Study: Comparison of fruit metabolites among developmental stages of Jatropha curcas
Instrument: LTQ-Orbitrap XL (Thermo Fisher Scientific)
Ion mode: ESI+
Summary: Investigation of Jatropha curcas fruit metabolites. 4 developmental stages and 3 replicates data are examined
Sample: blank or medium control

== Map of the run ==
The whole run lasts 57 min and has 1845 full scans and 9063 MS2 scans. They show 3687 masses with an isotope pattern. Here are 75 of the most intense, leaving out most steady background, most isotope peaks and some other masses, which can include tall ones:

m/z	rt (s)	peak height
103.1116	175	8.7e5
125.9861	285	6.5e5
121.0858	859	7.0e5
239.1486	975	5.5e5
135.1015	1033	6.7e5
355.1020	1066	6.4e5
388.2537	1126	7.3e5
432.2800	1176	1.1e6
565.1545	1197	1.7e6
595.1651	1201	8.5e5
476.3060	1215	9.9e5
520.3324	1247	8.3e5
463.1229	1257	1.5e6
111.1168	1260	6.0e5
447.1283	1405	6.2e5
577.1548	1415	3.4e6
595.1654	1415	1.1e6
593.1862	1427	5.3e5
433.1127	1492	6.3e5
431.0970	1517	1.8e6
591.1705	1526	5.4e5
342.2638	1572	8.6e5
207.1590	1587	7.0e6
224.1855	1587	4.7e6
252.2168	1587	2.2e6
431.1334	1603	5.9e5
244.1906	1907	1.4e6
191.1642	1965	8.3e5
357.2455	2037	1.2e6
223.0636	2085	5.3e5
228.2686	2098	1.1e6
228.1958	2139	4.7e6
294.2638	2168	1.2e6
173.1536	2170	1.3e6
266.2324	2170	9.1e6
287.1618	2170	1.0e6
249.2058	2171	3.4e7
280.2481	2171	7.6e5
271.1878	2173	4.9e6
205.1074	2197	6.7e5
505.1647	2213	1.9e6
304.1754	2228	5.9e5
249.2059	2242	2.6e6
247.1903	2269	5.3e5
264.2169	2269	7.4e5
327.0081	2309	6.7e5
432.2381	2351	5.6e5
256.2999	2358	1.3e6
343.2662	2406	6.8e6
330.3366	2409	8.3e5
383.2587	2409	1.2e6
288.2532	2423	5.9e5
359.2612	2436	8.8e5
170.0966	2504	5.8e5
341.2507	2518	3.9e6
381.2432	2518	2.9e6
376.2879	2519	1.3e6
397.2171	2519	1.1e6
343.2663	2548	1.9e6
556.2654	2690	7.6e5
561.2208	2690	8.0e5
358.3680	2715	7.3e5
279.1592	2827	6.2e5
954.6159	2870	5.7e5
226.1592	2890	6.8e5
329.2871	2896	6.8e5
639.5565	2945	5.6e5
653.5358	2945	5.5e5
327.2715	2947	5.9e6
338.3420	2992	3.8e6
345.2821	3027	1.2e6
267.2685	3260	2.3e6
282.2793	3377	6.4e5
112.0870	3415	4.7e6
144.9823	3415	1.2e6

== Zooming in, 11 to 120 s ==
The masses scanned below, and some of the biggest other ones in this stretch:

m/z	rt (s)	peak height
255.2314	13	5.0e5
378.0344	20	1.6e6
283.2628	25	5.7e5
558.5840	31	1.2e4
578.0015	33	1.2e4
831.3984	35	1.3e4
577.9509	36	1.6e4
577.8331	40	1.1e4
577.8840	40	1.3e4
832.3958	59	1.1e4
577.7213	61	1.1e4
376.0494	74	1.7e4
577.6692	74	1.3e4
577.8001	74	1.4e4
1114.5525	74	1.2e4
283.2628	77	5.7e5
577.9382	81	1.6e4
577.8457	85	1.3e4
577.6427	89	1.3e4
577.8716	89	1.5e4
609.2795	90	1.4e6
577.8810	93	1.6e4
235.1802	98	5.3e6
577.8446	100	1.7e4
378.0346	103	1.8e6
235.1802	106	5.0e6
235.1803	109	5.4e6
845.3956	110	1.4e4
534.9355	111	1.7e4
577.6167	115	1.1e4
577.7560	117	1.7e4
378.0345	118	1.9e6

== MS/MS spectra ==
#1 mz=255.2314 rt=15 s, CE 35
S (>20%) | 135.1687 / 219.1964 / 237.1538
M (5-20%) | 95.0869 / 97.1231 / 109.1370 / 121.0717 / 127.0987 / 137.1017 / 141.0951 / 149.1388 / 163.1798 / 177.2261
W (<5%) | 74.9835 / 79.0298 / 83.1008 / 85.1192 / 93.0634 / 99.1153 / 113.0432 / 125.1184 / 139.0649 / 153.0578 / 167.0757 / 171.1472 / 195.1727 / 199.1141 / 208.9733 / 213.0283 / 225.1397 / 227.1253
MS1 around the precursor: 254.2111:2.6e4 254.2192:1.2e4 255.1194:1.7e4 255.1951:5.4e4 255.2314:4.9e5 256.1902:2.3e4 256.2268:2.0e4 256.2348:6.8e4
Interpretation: Best ion formula, uncertain: C16H31O2+. The call may need more than this one scan. Some main peaks are unassigned, so the spectrum may be mixed.

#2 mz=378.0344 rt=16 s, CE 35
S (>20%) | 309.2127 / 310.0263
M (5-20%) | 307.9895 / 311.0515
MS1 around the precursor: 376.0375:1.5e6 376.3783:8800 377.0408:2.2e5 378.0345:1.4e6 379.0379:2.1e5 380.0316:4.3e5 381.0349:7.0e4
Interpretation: Reads as inorganic or metal-containing ion. This scan alone may not settle the call. (p = 0.78)

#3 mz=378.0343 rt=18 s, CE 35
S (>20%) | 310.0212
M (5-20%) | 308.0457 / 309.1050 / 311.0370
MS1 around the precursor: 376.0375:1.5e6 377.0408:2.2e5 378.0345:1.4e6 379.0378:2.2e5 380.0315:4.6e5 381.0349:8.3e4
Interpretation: Reads as inorganic or metal-containing ion. This scan alone may not settle the call. (p = 0.78)

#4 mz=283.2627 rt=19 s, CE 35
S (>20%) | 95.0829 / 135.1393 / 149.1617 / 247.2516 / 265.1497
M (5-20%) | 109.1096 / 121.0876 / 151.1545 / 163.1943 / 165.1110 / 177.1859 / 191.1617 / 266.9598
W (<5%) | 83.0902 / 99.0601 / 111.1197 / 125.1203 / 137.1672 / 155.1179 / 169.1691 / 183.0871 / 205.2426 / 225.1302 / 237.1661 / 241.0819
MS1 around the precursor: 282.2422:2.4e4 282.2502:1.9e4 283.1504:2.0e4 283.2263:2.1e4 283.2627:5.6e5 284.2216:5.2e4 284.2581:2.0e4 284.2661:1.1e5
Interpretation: Best ion formula, uncertain: C18H35O2+. The call may need more than this one scan. Some main peaks are unassigned, so the spectrum may be mixed.

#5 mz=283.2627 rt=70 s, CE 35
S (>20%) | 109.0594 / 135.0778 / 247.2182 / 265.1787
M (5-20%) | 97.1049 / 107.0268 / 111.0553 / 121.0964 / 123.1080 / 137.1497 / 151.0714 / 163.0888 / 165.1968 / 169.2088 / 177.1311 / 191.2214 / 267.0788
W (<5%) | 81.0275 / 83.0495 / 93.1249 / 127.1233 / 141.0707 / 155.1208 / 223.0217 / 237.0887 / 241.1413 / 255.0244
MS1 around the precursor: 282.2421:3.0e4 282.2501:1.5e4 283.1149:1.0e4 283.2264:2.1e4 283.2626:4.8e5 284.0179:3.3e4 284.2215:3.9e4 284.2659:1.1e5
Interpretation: Best ion formula, uncertain: C18H35O2+. This scan alone may not settle the call. Some main peaks are unassigned, so the spectrum may be mixed.

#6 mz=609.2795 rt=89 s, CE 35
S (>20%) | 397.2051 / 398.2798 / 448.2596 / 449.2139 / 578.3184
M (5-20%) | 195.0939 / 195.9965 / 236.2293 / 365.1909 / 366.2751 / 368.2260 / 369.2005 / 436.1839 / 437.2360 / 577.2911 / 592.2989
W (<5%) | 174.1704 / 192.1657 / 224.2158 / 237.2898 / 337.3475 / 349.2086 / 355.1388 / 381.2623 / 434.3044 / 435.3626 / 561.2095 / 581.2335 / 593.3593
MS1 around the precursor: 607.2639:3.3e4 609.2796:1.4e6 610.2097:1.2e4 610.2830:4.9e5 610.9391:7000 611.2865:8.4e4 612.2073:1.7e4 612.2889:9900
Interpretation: Best ion formula, uncertain: C33H41N2O9+. (p = 0.52).
Peak formulas, by exact mass: 369.2005 C18H29N2O6+

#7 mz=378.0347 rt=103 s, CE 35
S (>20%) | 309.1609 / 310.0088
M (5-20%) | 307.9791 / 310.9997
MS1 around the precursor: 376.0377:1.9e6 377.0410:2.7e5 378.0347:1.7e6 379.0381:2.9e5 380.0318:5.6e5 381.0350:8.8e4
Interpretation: Reads as inorganic or metal-containing ion. This scan alone may not settle the call. (p = 0.78)

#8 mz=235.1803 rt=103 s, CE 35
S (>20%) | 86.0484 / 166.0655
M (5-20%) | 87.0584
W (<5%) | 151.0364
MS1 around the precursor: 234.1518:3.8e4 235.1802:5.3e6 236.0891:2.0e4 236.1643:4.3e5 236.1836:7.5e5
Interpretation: Best ion formula, uncertain: C14H23N2O+. (p = 0.62)

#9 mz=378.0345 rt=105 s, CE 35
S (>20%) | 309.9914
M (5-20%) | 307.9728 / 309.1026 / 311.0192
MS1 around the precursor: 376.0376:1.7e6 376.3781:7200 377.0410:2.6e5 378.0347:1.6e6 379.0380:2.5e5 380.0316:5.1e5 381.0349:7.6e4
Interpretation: Reads as inorganic or metal-containing ion. This scan alone may not settle the call. (p = 0.78)

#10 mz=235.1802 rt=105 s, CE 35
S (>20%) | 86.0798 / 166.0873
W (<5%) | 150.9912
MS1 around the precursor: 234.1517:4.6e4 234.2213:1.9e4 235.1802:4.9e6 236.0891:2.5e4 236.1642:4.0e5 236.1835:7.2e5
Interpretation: Best ion formula, uncertain: C14H23N2O+. This scan alone may not settle the call. Some main peaks are unassigned, so the spectrum may be mixed.

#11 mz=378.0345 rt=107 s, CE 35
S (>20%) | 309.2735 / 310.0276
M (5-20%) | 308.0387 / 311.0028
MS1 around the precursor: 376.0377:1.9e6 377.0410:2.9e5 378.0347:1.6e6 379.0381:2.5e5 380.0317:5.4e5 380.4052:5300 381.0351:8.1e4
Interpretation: Reads as inorganic or metal-containing ion. This scan alone may not settle the call. (p = 0.78)

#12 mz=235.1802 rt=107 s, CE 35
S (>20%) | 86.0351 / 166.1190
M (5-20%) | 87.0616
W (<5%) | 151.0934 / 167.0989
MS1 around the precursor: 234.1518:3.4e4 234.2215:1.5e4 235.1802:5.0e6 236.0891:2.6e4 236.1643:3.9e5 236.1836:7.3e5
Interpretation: Best ion formula, uncertain: C14H23N2O+. This scan alone may not settle the call. Some main peaks are unassigned, so the spectrum may be mixed.

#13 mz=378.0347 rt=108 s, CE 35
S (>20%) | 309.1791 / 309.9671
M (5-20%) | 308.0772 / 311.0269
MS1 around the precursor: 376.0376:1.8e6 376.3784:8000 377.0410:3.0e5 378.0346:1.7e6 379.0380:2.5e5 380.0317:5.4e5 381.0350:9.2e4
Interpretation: Reads as inorganic or metal-containing ion. This scan alone may not settle the call. (p = 0.78)

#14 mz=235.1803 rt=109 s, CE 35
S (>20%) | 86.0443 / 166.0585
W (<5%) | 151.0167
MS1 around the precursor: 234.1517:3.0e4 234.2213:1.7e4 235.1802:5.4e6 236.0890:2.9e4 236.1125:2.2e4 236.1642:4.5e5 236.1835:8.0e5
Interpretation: Best ion formula, uncertain: C14H23N2O+. This scan alone may not settle the call. Some main peaks are unassigned, so the spectrum may be mixed.

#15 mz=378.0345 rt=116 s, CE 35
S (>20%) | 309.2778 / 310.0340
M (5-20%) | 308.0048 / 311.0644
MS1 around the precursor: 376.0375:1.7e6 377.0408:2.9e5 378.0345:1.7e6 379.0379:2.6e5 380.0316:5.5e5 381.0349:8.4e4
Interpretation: Reads as inorganic or metal-containing ion. This scan alone may not settle the call. (p = 0.78)

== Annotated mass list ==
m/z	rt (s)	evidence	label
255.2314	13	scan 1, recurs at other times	tentatively C16H31O2+ (the spectrum may be mixed) (perhaps background, or a peak's tail)
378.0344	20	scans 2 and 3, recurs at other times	probably an inorganic or metal-containing ion (perhaps background, or a peak's tail)
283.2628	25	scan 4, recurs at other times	tentatively C18H35O2+ (the spectrum may be mixed) (perhaps background, or a peak's tail)
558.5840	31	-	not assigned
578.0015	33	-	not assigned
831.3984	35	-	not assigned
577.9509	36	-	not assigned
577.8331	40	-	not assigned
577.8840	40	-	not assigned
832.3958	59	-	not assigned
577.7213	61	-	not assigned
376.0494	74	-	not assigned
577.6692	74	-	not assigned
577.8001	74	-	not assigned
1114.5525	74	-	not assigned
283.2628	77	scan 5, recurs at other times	tentatively C18H35O2+ (the spectrum may be mixed) (perhaps background, or a peak's tail)
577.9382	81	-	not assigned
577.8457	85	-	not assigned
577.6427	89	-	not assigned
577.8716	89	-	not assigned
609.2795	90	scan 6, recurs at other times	tentatively C33H41N2O9+ (perhaps background, or a peak's tail)
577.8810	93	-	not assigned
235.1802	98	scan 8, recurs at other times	tentatively C14H23N2O+ (perhaps background, or a peak's tail)
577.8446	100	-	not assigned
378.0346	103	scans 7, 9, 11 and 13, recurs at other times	probably an inorganic or metal-containing ion (perhaps background, or a peak's tail)
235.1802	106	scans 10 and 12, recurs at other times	tentatively C14H23N2O+ (the spectrum may be mixed) (perhaps background, or a peak's tail)
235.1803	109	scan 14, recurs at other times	tentatively C14H23N2O+ (the spectrum may be mixed) (perhaps background, or a peak's tail)
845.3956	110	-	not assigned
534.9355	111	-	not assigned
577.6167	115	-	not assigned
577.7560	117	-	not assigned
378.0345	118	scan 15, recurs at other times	probably an inorganic or metal-containing ion (perhaps background, or a peak's tail)